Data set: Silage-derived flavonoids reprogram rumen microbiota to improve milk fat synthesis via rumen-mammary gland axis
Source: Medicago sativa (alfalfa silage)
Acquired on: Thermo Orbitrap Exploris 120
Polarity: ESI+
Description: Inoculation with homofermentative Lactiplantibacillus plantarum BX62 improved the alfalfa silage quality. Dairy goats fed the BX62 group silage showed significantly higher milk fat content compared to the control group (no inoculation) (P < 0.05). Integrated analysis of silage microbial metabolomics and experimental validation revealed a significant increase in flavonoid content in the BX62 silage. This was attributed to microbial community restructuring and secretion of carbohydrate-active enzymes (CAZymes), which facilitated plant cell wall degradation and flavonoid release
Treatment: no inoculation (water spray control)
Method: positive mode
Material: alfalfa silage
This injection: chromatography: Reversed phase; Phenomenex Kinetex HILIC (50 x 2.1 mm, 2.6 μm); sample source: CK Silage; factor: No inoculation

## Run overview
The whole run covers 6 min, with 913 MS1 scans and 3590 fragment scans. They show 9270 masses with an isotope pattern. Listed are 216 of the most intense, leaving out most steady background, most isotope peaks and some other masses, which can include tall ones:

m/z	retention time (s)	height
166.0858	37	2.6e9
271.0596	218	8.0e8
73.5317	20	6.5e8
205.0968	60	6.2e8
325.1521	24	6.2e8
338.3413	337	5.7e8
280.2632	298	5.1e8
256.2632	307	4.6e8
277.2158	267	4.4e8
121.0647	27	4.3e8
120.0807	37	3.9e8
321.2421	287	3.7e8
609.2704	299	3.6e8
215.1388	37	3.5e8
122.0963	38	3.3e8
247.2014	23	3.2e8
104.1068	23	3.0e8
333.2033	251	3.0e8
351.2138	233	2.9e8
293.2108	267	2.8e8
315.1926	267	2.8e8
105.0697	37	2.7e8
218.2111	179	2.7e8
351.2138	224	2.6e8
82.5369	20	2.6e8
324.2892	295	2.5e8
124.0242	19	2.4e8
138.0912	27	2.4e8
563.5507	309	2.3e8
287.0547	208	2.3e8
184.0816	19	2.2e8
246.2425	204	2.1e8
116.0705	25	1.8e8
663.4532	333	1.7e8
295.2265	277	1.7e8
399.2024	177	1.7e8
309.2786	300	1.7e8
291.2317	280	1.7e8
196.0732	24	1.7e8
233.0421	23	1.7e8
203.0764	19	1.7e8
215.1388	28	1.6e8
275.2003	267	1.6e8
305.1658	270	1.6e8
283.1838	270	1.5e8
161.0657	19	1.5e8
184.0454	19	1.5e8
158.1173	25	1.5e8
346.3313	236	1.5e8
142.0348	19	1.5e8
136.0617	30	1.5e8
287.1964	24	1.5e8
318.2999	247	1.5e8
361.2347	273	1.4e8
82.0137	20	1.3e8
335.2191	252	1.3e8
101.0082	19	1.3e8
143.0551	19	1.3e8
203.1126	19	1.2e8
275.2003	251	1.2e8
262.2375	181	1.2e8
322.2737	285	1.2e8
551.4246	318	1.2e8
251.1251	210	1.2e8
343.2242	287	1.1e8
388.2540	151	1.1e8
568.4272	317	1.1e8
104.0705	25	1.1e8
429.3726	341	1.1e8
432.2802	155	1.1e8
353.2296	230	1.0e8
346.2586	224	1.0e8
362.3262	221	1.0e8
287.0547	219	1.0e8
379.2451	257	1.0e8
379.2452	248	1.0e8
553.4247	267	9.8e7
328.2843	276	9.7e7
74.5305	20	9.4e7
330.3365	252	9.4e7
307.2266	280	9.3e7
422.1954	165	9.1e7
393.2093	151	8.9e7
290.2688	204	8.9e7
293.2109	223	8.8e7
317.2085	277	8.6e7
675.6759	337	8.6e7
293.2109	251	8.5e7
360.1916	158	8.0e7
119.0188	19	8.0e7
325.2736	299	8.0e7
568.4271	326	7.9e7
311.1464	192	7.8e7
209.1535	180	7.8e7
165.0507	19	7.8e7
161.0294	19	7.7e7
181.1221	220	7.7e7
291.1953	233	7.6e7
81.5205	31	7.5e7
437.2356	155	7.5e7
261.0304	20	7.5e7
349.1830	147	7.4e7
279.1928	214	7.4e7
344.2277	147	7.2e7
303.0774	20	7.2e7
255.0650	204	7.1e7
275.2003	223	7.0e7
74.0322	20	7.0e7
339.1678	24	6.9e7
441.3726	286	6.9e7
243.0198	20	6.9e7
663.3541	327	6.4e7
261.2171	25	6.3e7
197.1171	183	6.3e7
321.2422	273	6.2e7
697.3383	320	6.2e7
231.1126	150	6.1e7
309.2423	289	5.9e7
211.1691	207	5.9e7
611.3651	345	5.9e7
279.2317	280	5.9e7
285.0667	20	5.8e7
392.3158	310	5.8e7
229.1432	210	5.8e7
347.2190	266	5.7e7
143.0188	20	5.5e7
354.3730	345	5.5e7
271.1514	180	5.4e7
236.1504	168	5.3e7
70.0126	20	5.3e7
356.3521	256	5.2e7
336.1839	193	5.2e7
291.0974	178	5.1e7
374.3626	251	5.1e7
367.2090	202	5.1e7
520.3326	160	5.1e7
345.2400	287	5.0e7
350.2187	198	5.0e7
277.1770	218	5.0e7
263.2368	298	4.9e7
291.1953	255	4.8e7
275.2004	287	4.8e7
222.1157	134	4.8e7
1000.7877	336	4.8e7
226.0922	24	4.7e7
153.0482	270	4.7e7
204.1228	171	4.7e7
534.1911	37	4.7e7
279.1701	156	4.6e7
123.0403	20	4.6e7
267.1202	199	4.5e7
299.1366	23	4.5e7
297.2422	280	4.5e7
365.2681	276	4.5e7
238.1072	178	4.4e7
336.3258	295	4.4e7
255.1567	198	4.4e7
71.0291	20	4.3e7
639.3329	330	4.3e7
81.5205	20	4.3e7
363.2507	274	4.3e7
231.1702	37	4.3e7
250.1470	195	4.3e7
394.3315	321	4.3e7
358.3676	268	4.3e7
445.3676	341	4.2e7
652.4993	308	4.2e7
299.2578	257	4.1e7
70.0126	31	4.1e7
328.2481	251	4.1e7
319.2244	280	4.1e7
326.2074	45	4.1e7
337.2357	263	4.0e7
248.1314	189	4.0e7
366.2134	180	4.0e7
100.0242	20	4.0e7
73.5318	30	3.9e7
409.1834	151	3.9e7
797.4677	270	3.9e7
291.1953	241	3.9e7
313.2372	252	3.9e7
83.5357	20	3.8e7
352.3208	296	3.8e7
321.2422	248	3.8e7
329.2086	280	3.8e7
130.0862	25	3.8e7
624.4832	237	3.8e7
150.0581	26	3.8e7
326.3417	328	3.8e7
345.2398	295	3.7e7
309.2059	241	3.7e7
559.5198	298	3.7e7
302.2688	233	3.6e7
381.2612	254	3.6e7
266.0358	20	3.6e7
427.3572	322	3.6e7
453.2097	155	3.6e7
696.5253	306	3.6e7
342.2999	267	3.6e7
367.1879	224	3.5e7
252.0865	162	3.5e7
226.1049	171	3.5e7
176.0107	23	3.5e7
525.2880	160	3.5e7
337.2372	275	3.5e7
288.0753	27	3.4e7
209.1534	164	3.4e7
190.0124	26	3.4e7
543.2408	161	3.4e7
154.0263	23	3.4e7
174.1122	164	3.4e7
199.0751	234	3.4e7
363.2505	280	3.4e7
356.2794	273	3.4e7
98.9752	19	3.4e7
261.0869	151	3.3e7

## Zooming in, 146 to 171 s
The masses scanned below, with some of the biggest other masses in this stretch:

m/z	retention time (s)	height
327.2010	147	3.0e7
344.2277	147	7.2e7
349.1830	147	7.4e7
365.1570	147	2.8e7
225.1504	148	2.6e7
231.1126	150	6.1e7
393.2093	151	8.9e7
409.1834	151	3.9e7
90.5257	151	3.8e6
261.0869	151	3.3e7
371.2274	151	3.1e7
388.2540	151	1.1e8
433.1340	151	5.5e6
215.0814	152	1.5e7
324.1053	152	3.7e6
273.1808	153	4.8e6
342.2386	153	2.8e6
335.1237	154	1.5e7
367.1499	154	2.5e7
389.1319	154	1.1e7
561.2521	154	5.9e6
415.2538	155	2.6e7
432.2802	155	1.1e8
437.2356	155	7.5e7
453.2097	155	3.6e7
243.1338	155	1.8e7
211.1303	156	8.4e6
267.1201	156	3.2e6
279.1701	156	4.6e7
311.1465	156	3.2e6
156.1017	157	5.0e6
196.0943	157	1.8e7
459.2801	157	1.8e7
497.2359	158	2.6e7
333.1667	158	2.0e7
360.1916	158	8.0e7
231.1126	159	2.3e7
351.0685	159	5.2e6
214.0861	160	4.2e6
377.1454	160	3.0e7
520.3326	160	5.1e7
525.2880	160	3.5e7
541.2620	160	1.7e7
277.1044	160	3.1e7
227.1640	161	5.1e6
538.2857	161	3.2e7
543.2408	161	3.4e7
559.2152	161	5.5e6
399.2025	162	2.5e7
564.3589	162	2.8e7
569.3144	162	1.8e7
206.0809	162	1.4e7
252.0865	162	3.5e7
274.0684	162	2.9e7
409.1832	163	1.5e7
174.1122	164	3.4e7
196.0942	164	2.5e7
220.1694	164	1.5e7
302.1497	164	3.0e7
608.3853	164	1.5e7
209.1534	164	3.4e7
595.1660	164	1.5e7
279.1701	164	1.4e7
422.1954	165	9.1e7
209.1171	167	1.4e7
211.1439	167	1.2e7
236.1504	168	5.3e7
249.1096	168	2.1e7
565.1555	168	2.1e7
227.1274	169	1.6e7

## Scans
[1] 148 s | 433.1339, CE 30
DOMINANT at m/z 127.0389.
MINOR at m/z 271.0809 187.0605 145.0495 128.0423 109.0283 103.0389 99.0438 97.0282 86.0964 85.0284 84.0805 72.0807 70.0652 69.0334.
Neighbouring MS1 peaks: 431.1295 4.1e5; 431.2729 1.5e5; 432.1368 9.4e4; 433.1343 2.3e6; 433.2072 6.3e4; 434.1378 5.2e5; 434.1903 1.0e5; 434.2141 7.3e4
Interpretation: Ion C18H25O12+, likely [M+H]+ of C18H24O12; structure open. Likely class: Saccharolipids.
Peak formulas, by exact mass: 85.0284: C4H5O2+ | 103.0389: C4H7O3+ | 127.0389: C6H7O3+

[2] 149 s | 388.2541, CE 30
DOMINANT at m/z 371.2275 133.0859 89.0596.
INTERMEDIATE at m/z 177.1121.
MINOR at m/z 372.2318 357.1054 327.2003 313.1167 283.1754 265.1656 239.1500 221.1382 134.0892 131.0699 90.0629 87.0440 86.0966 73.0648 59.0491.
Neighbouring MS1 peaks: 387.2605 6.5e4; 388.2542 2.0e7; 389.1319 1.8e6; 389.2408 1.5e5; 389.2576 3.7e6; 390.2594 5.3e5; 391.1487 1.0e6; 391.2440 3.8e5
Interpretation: C16H34O9, seen as [M+NH4]+; assigned to Octaethylene glycol, OCCOCCOCCOCCOCCOCCOCCOCCO. Likely class: Organooxygen compounds.
Peak formulas, by exact mass: 89.0596: C4H9O2+ (piece *CCOCCO) | 133.0859: C6H13O3+ (piece *CCOCCOCCO) | 177.1121: C8H17O4+ (piece *CCOCCOCCOCCO) | 371.2275: C16H35O9+ (NH3 lost)
Chance of each structure for C16H34O9 [M+NH4]+: Octaethylene glycol, OCCOCCOCCOCCOCCOCCOCCOCCO: 0.91 | none of these: 0.09

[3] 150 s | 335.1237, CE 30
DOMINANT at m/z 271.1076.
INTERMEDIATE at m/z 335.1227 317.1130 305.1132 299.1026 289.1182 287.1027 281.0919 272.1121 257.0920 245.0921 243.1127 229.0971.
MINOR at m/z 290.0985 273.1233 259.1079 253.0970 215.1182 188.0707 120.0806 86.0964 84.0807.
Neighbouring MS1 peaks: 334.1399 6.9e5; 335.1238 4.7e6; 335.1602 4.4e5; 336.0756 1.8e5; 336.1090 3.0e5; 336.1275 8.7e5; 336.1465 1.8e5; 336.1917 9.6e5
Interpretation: Composition C16H19N2O6+; not identified further.
Peak formulas, by exact mass: 84.0807: C5H10N+ | 86.0964: C5H12N+ | 188.0707: C11H10NO2+ | 229.0971: C13H13N2O2+ | 243.1127: C14H15N2O2+ (C2H4O4 lost) | 245.0921: C13H13N2O3+ (C3H6O3 lost) | 257.0920: C14H13N2O3+ (C2H6O3 lost) | 259.1079: C14H15N2O3+ (C2H4O3 lost) | 271.1076: C15H15N2O3+ (CH2O2 + H2O lost) | 281.0919: C16H13N2O3+ (3 H2O lost) | 287.1027: C15H15N2O4+ (CH4O2 lost) | 289.1182: C15H17N2O4+ (CH2O2 lost) | 299.1026: C16H15N2O4+ (2 H2O lost) | 305.1132: C15H17N2O5+ (CH2O lost) | 317.1130: C16H17N2O5+ (H2O lost) | 335.1227: C16H19N2O6+ (precursor)

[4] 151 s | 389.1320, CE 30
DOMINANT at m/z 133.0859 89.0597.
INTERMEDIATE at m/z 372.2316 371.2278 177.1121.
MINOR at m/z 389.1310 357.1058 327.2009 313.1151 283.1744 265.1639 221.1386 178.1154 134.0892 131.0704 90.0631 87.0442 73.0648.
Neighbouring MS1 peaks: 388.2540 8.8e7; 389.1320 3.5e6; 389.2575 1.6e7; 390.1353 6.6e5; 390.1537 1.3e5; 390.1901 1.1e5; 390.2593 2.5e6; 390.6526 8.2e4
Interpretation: Ion C17H22N2NaO7+, likely [M+Na]+ of C17H22N2O7; structure open. This ion alone may not settle the call. The spectrum may be mixed.
Peak formulas, by exact mass: 89.0597: C4H9O2+ | 133.0859: C6H13O3+ | 177.1121: C8H17O4+ | 357.1058: C16H18N2NaO6+ (CH4O lost) | 389.1310: C17H22N2NaO7+ (precursor)

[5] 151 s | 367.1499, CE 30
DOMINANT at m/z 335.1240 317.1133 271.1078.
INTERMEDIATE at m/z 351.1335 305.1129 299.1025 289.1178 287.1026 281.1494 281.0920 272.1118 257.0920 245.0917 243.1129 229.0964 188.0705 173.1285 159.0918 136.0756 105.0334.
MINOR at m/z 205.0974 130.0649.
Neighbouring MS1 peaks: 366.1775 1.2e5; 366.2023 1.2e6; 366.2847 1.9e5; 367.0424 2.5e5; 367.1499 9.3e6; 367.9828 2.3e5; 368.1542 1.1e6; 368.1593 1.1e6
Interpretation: Elutes with scan 4, and the two masses fit one molecule, C17H22N2O7, as [M+Na]+ there and [M+H]+ here. That would make the ion C17H23N2O7+.
Peak formulas, by exact mass: 105.0334: C7H5O+ | 130.0649: C9H8N+ | 136.0756: C8H10NO+ | 159.0918: C10H11N2+ | 173.1285: C8H17N2O2+ | 188.0705: C11H10NO2+ | 205.0974: C11H13N2O2+ | 229.0964: C13H13N2O2+ | 243.1129: C14H15N2O2+ | 245.0917: C13H13N2O3+ | 257.0920: C14H13N2O3+ | 271.1078: C15H15N2O3+ | 281.0920: C16H13N2O3+ | 281.1494: C14H21N2O4+ (C3H2O3 lost) | 287.1026: C15H15N2O4+ | 289.1178: C15H17N2O4+ (C2H6O3 lost) | 299.1025: C16H15N2O4+ | 305.1129: C15H17N2O5+ (C2H6O2 lost) | 317.1133: C16H17N2O5+ | 335.1240: C16H19N2O6+ (CH4O lost)

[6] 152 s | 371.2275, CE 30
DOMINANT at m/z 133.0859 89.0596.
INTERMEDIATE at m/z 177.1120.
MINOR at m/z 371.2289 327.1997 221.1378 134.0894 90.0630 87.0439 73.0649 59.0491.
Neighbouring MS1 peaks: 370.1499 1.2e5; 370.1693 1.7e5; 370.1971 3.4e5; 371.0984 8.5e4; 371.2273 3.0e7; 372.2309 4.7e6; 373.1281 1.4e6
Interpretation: Elutes with scan 2, and together they fit one molecule, C16H34O9, as [M+NH4]+ there and [M+H]+ here. So this ion is probably C16H35O9+.
Peak formulas, by exact mass: 89.0596: C4H9O2+ | 133.0859: C6H13O3+ | 177.1120: C8H17O4+ | 371.2289: C16H35O9+ (precursor)

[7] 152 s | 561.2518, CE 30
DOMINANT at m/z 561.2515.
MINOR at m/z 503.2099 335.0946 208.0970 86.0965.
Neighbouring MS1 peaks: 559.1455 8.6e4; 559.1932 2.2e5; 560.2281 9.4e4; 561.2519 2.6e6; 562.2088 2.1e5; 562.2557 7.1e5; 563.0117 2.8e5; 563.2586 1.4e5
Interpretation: Ion C24H42NaO13+, likely [M+Na]+ of C24H42O13; structure open. This ion alone may not settle the call.
Peak formulas, by exact mass: 335.0946: C11H20NaO10+ | 503.2099: C21H36NaO12+ (C3H6O lost) | 561.2515: C24H42NaO13+ (precursor)

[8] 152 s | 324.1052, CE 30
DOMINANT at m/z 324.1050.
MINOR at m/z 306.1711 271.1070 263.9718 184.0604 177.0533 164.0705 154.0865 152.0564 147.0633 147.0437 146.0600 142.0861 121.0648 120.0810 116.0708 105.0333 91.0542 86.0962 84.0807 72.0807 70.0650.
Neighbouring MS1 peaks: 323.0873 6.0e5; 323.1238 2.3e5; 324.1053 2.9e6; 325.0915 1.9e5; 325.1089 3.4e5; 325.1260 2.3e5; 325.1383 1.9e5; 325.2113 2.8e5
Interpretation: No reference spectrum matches. Candidate ion formulas, none certain: C13H19NNaO7+, score 0.50. Small ions: 154.0865 C8H12NO2+, 142.0861 C7H12NO2+, 121.0648 C8H9O+, 120.0810 C8H10N+, 116.0708 C5H10NO2+, 91.0542 C7H7+, 86.0962 C5H12N+, 84.0807 C5H10N+, 72.0807 C4H10N+, 70.0650 C4H8N+.

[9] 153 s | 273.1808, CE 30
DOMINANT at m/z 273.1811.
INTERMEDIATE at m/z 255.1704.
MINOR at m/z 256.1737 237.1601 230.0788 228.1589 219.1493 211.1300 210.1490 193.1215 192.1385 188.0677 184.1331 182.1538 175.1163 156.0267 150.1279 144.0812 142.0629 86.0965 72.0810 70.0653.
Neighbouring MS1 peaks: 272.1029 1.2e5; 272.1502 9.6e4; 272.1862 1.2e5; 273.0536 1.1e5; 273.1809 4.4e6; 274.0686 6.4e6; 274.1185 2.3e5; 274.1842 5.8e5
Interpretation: Tentative composition C13H25N2O4+. This spectrum alone may not be enough to confirm it.
Peak formulas, by exact mass: 70.0653: C4H8N+ | 72.0810: C4H10N+ | 86.0965: C5H12N+ | 144.0812: C10H10N+ | 150.1279: C10H16N+ | 182.1538: C11H20NO+ (C2H5NO3 lost) | 184.1331: C10H18NO2+ (C3H7NO2 lost) | 192.1385: C12H18NO+ | 193.1215: C12H17O2+ | 210.1490: C12H20NO2+ (CH5NO2 lost) | 219.1493: C13H19N2O+ (3 H2O lost) | 228.1589: C12H22NO3+ (CH3NO lost) | 237.1601: C13H21N2O2+ (2 H2O lost) | 255.1704: C13H23N2O3+ (H2O lost) | 273.1811: C13H25N2O4+ (precursor)

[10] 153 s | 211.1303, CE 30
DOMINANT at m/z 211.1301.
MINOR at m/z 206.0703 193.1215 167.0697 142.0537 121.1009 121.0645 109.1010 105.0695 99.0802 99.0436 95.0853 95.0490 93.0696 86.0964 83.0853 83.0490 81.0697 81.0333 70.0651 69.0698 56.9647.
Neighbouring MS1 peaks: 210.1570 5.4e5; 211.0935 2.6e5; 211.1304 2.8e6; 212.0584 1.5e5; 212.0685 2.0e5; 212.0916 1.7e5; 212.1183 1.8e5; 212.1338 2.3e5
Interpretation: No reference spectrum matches. No confident formula. Small ions: 99.0802 C6H11O+, 86.0964 C5H12N+, 83.0853 C6H11+, 69.0698 C5H9+.

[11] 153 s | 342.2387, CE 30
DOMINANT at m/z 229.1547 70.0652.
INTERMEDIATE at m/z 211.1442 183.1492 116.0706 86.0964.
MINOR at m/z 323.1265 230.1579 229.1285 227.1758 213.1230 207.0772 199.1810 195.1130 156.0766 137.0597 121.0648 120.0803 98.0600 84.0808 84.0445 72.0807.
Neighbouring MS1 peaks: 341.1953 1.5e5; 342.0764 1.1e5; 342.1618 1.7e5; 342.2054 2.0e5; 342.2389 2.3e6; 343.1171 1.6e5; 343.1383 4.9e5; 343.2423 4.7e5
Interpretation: Ion C17H32N3O4+, likely [M+H]+ of C17H31N3O4; structure open. Likely class: Carboxylic acids and derivatives.
Peak formulas, by exact mass: 70.0652: C4H8N+ | 86.0964: C5H12N+ | 116.0706: C5H10NO2+ | 121.0648: C8H9O+ | 183.1492: C10H19N2O+ | 195.1130: C10H15N2O2+ | 199.1810: C11H23N2O+ | 211.1442: C11H19N2O2+ | 229.1547: C11H21N2O3+
Chance of each structure for C17H31N3O4 [M+H]+: diprotin A, CCC(C)C(N)C(=O)N1CCCC1C(=O)NC(C(=O)O)C(C)CC: 0.13 | Ile-Leu-Pro, CCC(C)C(N)C(=O)NC(CC(C)C)C(=O)N1CCCC1C(=O)O: 0.05 | Ile-Ile-Pro, CCC(C)C(N)C(=O)NC(C(=O)N1CCCC1C(=O)O)C(C)CC: 0.04 | none of these: 0.78

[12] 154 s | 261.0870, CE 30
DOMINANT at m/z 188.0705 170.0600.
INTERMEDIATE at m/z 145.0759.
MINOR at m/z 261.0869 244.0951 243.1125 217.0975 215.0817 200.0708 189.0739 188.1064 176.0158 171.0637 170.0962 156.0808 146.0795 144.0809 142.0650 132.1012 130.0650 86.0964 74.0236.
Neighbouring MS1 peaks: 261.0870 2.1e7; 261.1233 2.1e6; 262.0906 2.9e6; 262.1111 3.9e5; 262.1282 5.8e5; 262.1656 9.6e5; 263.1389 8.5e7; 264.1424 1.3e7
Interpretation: Tentatively O=C(O)C1Cc2c([nH]c3ccccc23)C(C(=O)O)N1 (C13H12N2O4, [M+H]+).
Peak formulas, by exact mass: 74.0236: C2H4NO2+ | 144.0809: C10H10N+ | 145.0759: C9H9N2+ | 170.0600: C11H8NO+ (C2H5NO3 lost) | 170.0962: C12H12N+ (CHNO4 lost) | 188.0705: C11H10NO2+ (C2H3NO2 lost) | 261.0869: C13H13N2O4+ (precursor)
Chance of each structure for C13H12N2O4 [M+H]+: O=C(O)C1Cc2c([nH]c3ccccc23)C(C(=O)O)N1: 0.54 | O=CC(=O)NC(Cc1c[nH]c2ccccc12)C(=O)O (in silico): 0.03 | none of these: 0.43

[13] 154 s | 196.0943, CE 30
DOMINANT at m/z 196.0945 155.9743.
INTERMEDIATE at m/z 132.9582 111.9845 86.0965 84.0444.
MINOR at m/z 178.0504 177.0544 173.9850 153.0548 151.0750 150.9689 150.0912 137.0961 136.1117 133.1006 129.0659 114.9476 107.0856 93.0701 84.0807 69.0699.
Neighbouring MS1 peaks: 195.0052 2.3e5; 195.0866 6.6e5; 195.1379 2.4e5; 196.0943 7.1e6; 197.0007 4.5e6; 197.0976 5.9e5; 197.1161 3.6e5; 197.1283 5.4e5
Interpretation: Composition C8H15NNaO3+; not identified further. This ion alone may not settle the call.

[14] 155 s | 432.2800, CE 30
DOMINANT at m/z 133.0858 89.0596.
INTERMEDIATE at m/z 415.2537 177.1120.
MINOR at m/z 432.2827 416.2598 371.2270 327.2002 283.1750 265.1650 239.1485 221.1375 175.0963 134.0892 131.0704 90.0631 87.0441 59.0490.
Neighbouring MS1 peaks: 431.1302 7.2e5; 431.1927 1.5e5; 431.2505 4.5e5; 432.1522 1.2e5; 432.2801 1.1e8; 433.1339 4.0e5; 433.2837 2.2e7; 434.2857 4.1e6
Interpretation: Likely Nonaethylene glycol, OCCOCCOCCOCCOCCOCCOCCOCCOCCO (C18H38O10, [M+NH4]+). Likely class: Organooxygen compounds.
Peak formulas, by exact mass: 87.0441: C4H7O2+ | 89.0596: C4H9O2+ (piece *CCOCCO) | 133.0858: C6H13O3+ (piece *CCOCCOCCO) | 177.1120: C8H17O4+ (piece *CCOCCOCCOCCO) | 221.1375: C10H21O5+ (piece *CCOCCOCCOCCOCCO) | 415.2537: C18H39O10+ (NH3 lost) | 432.2827: C18H42NO10+ (precursor)
Chance of each structure for C18H38O10 [M+NH4]+: Nonaethylene glycol, OCCOCCOCCOCCOCCOCCOCCOCCOCCO: 0.88 | none of these: 0.12

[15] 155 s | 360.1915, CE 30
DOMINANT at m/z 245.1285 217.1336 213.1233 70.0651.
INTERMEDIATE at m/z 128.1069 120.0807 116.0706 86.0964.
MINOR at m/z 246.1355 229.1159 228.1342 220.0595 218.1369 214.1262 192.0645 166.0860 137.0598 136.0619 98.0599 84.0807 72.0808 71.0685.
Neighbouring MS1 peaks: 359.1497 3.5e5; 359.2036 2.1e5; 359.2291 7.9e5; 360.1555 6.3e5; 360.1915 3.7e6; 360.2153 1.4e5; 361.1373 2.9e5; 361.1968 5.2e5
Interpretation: Likely Phe-Pro-Pro, NC(Cc1ccccc1)C(=O)N1CCCC1C(=O)N1CCCC1C(=O)O or a close isomer (C19H25N3O4, [M+H]+). Likely class: Polypeptides.
Peak formulas, by exact mass: 70.0651: C4H8N+ | 86.0964: C5H12N+ | 116.0706: C5H10NO2+ | 120.0807: C8H10N+ | 128.1069: C7H14NO+ | 213.1233: C10H17N2O3+ | 217.1336: C13H17N2O+ | 245.1285: C14H17N2O2+

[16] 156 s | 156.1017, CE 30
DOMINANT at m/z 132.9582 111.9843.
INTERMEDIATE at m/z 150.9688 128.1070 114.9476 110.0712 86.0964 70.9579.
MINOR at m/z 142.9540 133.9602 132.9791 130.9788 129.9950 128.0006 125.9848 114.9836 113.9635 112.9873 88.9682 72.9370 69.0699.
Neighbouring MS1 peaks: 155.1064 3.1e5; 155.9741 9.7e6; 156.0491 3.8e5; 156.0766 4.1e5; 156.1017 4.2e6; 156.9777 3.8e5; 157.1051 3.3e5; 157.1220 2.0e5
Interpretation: Composition C8H14NO2+; not identified further. Some main peaks are unassigned, so the spectrum may be mixed. The spectrum may be mixed.

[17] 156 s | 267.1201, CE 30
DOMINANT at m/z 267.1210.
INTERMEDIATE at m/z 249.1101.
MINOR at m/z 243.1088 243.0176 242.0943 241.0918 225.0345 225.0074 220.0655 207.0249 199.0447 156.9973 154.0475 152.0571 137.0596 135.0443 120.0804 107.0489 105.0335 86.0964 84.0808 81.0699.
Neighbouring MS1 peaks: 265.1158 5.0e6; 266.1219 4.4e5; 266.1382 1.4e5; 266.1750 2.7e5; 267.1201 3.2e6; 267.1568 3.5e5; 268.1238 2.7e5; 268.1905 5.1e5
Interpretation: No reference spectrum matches. No confident formula. Losses from the precursor: H2O to 249.1101. Small ions: 120.0804 C8H10N+, 86.0964 C5H12N+, 84.0808 C5H10N+, 81.0699 C6H9+.

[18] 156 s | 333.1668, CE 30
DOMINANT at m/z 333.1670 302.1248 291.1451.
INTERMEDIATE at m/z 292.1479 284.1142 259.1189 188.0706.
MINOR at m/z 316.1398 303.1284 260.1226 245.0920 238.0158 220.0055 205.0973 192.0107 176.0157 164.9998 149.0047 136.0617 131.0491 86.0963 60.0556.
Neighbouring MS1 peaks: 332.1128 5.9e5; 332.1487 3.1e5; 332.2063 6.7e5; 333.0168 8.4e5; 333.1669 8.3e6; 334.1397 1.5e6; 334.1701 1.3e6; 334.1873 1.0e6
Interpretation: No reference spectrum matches. Candidate ion formulas, none certain: C15H29N2O2S2+, score 0.14. Losses from the precursor: CH5N to 302.1248.

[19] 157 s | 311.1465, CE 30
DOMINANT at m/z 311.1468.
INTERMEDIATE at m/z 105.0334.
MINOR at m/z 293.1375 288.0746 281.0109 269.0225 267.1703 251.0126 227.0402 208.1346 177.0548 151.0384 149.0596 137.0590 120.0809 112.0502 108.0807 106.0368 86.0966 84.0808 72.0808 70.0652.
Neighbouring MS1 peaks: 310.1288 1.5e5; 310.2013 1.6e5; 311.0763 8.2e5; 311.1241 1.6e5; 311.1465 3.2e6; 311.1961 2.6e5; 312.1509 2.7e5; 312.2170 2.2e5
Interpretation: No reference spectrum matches. Candidate ion formulas, none certain: C12H19N6O4+, score 0.09. Small ions: 112.0502 C4H6N3O+, 86.0966 C5H12N+, 72.0808 C4H10N+, 70.0652 C4H8N+.

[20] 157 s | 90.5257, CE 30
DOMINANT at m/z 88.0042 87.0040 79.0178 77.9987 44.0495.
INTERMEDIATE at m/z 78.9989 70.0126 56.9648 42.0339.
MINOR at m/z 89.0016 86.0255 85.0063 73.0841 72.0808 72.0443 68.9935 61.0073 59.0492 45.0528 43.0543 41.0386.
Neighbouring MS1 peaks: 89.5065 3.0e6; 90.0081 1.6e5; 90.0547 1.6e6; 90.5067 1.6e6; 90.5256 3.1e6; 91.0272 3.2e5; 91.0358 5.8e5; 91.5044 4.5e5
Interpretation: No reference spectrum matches. No confident formula. The spectrum may be mixed.

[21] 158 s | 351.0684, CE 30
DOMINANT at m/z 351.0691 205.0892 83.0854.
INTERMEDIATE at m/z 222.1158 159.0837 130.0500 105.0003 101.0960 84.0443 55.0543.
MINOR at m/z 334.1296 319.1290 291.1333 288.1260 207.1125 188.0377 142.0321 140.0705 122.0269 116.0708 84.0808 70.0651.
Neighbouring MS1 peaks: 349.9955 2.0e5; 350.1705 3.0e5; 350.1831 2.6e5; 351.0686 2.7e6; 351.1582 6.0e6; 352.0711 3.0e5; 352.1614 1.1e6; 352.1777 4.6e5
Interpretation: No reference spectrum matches. Candidate ion formulas, none certain: C12H19N2O6S2+, score 0.11. Small ions: 130.0500 C5H8NO3+, 101.0960 C6H13O+, 84.0443 C4H6NO+, 83.0854 C6H11+, 55.0543 C4H7+. The spectrum may be mixed.

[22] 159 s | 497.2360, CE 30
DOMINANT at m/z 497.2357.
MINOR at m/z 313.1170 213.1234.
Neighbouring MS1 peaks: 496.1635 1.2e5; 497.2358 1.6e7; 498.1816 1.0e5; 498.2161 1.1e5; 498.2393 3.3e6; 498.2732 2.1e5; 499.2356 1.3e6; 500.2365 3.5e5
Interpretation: Composition C20H42KO11+; not identified further. This ion alone may not settle the call.

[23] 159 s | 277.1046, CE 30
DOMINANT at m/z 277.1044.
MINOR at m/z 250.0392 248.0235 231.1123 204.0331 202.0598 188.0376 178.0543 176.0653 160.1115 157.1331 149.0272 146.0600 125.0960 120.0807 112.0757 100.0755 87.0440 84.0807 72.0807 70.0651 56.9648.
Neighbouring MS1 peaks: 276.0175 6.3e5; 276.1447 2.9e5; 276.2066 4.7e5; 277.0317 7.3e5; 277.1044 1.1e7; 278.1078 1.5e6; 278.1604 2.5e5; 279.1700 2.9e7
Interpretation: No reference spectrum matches. No confident formula. Small ions: 157.1331 C8H17N2O+, 125.0960 C8H13O+, 120.0807 C8H10N+, 112.0757 C6H10NO+, 100.0755 C5H10NO+, 87.0440 C4H7O2+, 84.0807 C5H10N+, 72.0807 C4H10N+, 70.0651 C4H8N+.

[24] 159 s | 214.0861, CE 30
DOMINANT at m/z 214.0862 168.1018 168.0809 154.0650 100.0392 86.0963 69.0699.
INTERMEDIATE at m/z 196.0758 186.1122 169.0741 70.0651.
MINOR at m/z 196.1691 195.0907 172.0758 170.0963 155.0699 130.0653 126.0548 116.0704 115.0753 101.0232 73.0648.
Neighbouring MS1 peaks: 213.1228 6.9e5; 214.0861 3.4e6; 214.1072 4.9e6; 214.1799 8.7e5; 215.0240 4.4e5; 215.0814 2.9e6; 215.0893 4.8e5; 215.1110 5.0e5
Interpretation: Tentative composition C13H12NO2+. The spectrum may be mixed.
Peak formulas, by exact mass: 100.0392: C4H6NO2+ | 154.0650: C11H8N+ (C2H4O2 lost) | 168.0809: C12H10N+ (CH2O2 lost) | 170.0963: C12H12N+ (CO2 lost) | 172.0758: C11H10NO+ (C2H2O lost) | 196.0758: C13H10NO+ (H2O lost) | 214.0862: C13H12NO2+ (precursor)
Chance of each structure for C13H11NO2 [M+H]+: 5-(1H-indol-3-yl)penta-2,4-dienoic acid, O=C(O)C=CC=Cc1c[nH]c2ccccc12: 0.24 | none of these: 0.76

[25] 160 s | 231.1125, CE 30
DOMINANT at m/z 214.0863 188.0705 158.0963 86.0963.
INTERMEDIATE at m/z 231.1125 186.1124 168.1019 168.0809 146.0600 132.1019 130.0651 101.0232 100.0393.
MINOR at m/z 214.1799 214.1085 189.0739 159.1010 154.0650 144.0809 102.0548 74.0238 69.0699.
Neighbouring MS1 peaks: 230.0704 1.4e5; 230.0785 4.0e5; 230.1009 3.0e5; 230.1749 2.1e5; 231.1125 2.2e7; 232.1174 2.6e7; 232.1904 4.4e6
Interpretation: [M+H]+ of C13H14N2O2. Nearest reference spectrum Tetrahydroharman-3-carboxylic acid, CC1NC(C(=O)O)Cc2c1[nH]c1ccccc21; the fit is partial, so an isomer is as likely. Class: Harmala alkaloids.
Peak formulas, by exact mass: 74.0238: C2H4NO2+ | 102.0548: C4H8NO2+ | 130.0651: C9H8N+ | 144.0809: C10H10N+ (C3H5NO2 lost) | 146.0600: C9H8NO+ (C4H7NO lost) | 154.0650: C11H8N+ (C2H7NO2 lost) | 158.0963: C11H12N+ (C2H3NO2 lost) | 168.0809: C12H10N+ (CH5NO2 lost) | 188.0705: C11H10NO2+ (C2H5N lost) | 214.0863: C13H12NO2+ (NH3 lost) | 231.1125: C13H15N2O2+ (precursor)

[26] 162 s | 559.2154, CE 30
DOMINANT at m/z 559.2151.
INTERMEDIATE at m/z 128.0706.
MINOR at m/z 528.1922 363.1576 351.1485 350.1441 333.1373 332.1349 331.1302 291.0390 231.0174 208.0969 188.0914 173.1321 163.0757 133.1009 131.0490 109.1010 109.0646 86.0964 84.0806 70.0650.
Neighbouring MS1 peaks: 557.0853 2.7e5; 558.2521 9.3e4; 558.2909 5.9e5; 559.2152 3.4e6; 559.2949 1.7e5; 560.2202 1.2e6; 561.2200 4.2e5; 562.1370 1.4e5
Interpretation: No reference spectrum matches. No confident formula. Small ions: 173.1321 C13H17+, 133.1009 C10H13+, 128.0706 C6H10NO2+, 109.1010 C8H13+, 109.0646 C7H9O+, 86.0964 C5H12N+, 84.0806 C5H10N+, 70.0650 C4H8N+.

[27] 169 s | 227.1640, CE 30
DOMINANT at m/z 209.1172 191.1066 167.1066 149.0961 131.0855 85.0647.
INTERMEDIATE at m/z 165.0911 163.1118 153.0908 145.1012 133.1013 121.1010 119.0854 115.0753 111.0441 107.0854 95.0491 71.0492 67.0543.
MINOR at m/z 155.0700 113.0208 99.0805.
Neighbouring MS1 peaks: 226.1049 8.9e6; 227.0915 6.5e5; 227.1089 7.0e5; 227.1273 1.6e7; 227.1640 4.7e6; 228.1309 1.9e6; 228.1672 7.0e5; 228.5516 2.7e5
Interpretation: Ion C13H23O3+, likely [M+H]+ of C13H22O3; structure open. The spectrum may be mixed.
Peak formulas, by exact mass: 67.0543: C5H7+ | 71.0492: C4H7O+ | 85.0647: C5H9O+ | 95.0491: C6H7O+ | 99.0805: C6H11O+ | 107.0854: C8H11+ | 111.0441: C6H7O2+ | 115.0753: C6H11O2+ | 119.0854: C9H11+ | 121.1010: C9H13+ | 131.0855: C10H11+ | 133.1013: C10H13+ | 145.1012: C11H13+ | 149.0961: C10H13O+ | 153.0908: C9H13O2+ (C4H10O lost) | 155.0700: C8H11O3+ (C5H12 lost) | 163.1118: C11H15O+ | 165.0911: C10H13O2+ | 167.1066: C10H15O2+ (C3H8O lost)

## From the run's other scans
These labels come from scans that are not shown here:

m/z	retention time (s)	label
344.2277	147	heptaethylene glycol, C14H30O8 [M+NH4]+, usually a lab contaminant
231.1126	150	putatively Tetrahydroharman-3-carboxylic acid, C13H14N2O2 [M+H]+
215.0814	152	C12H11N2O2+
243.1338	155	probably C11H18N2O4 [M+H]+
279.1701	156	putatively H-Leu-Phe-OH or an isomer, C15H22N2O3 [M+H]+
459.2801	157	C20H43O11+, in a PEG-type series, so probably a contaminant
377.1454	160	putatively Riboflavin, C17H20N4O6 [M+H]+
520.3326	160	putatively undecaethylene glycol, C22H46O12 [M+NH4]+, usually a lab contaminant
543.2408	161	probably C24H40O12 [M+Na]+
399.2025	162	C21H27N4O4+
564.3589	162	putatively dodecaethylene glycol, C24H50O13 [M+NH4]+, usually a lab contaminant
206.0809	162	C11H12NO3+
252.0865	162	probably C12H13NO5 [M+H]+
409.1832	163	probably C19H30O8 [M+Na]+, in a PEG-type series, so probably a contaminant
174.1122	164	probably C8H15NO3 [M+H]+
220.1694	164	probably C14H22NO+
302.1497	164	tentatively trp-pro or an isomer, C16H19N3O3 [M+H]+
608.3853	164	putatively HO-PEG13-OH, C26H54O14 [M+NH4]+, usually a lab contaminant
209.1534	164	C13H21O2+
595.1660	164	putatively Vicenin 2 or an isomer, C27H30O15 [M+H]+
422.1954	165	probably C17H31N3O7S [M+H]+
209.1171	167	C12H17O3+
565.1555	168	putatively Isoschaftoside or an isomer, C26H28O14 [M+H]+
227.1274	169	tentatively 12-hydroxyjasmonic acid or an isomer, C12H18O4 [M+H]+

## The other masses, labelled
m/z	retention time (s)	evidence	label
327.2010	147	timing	probably [M+H]+ of the molecule that gives 344.2277 (heptaethylene glycol), usually a lab contaminant
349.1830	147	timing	probably [M+Na]+ of the molecule that gives 344.2277 (heptaethylene glycol), usually a lab contaminant
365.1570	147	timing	probably [M+K]+ of the molecule that gives 344.2277 (heptaethylene glycol), usually a lab contaminant
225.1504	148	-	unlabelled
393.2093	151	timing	probably [M+Na]+ of the molecule that gives 388.2540 (Octaethylene glycol), usually a lab contaminant
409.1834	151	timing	probably [M+K]+ of the molecule that gives 388.2540 (Octaethylene glycol), usually a lab contaminant
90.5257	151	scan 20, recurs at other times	unlabelled (perhaps background, or a peak's tail)
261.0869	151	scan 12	tentatively O=C(O)C1Cc2c([nH]c3ccccc23)C(C(=O)O)N1, C13H12N2O4 [M+H]+
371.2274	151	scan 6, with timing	probably [M+H]+ of the molecule that gives 388.2540 (Octaethylene glycol), usually a lab contaminant
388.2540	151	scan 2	Octaethylene glycol, C16H34O9 [M+NH4]+, usually a lab contaminant
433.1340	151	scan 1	probably C18H24O12 [M+H]+
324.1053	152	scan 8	unlabelled
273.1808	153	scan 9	tentatively C13H25N2O4+
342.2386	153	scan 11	probably C17H31N3O4 [M+H]+
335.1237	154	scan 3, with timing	C16H19N2O6+, probably an in-source fragment of the molecule that gives 367.1499 (C17H22N2O7)
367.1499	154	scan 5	probably C17H22N2O7 [M+H]+
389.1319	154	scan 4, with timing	probably [M+Na]+ of the molecule that gives 367.1499 (C17H22N2O7)
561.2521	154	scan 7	probably C24H42O13 [M+Na]+
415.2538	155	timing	probably [M+H]+ of the molecule that gives 432.2802 (likely Nonaethylene glycol), usually a lab contaminant
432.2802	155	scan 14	likely Nonaethylene glycol, C18H38O10 [M+NH4]+, usually a lab contaminant
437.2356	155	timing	probably [M+Na]+ of the molecule that gives 432.2802 (likely Nonaethylene glycol), usually a lab contaminant
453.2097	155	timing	probably [M+K]+ of the molecule that gives 432.2802 (likely Nonaethylene glycol), usually a lab contaminant
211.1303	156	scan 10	unlabelled
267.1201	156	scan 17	unlabelled
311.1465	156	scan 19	unlabelled
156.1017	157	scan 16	probably C8H14NO2+ (the spectrum may be mixed)
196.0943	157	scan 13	probably C8H15NNaO3+
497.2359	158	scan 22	probably C20H42KO11+, in a PEG-type series, so probably a contaminant
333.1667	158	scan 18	unlabelled
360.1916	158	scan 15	likely Phe-Pro-Pro or an isomer, C19H25N3O4 [M+H]+
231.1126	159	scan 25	tentatively Tetrahydroharman-3-carboxylic acid or an isomer, C13H14N2O2 [M+H]+
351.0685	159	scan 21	unlabelled
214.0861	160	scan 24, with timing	probably [M+H-NH3]+ of the molecule that gives 231.1126 (tentatively Tetrahydroharman-3-carboxylic acid or an isomer)
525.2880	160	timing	probably [M+Na]+ of the molecule that gives 520.3326 (putatively undecaethylene glycol), usually a lab contaminant
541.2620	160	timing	probably [M+K]+ of the molecule that gives 520.3326 (putatively undecaethylene glycol), usually a lab contaminant
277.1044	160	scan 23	unlabelled
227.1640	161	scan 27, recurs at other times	probably C13H22O3 [M+H]+ (the spectrum may be mixed) (perhaps background, or a peak's tail)
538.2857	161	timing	probably [M+NH4]+ of the molecule that gives 543.2408 (C24H40O12)
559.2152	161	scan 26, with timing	probably [M+K]+ of the molecule that gives 543.2408 (C24H40O12)
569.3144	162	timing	probably [M+Na]+ of the molecule that gives 564.3589 (putatively dodecaethylene glycol), usually a lab contaminant
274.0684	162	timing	probably [M+Na]+ of the molecule that gives 252.0865 (C12H13NO5)
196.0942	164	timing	probably [M+Na]+ of the molecule that gives 174.1122 (C8H15NO3)
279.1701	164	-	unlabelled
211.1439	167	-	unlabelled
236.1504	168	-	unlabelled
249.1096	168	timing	probably [M+Na]+ of the molecule that gives 227.1274 (tentatively 12-hydroxyjasmonic acid or an isomer)

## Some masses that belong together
- At 147 s, 4 masses probably come from one molecule, heptaethylene glycol (C14H30O8), usually a lab contaminant: 344.2277 [M+NH4]+, 327.2010 [M+H]+, 349.1830 [M+Na]+ and 365.1570 [M+K]+.
- At 151 s, 4 masses probably come from one molecule, Octaethylene glycol (C16H34O9), usually a lab contaminant: 388.2540 [M+NH4]+, 371.2274 [M+H]+, 393.2093 [M+Na]+ and 409.1834 [M+K]+.
- At 154 s, 3 masses probably come from one molecule, C17H22N2O7: 367.1499 [M+H]+, 389.1319 [M+Na]+ and 335.1237 fragment.
- At 155 s, 4 masses probably come from one molecule, likely Nonaethylene glycol (C18H38O10), usually a lab contaminant: 432.2802 [M+NH4]+, 415.2538 [M+H]+, 437.2356 [M+Na]+ and 453.2097 [M+K]+.
- At 159 s, 2 masses probably come from one molecule, tentatively Tetrahydroharman-3-carboxylic acid or an isomer (C13H14N2O2): 231.1126 [M+H]+ and 214.0861 [M+H-NH3]+.
- At 160 s, 3 masses probably come from one molecule, putatively undecaethylene glycol (C22H46O12), usually a lab contaminant: 520.3326 [M+NH4]+, 525.2880 [M+Na]+ and 541.2620 [M+K]+.
- At 161 s, 3 masses probably come from one molecule, C24H40O12: 543.2408 [M+Na]+, 538.2857 [M+NH4]+ and 559.2152 [M+K]+.
- At 162 s, 2 masses probably come from one molecule, putatively dodecaethylene glycol (C24H50O13), usually a lab contaminant: 564.3589 [M+NH4]+ and 569.3144 [M+Na]+.
- At 162 s, 2 masses probably come from one molecule, C12H13NO5: 252.0865 [M+H]+ and 274.0684 [M+Na]+.
- At 164 s, 2 masses probably come from one molecule, C8H15NO3: 174.1122 [M+H]+ and 196.0942 [M+Na]+.
- At 169 s, 2 masses probably come from one molecule, tentatively 12-hydroxyjasmonic acid or an isomer (C12H18O4): 227.1274 [M+H]+ and 249.1096 [M+Na]+.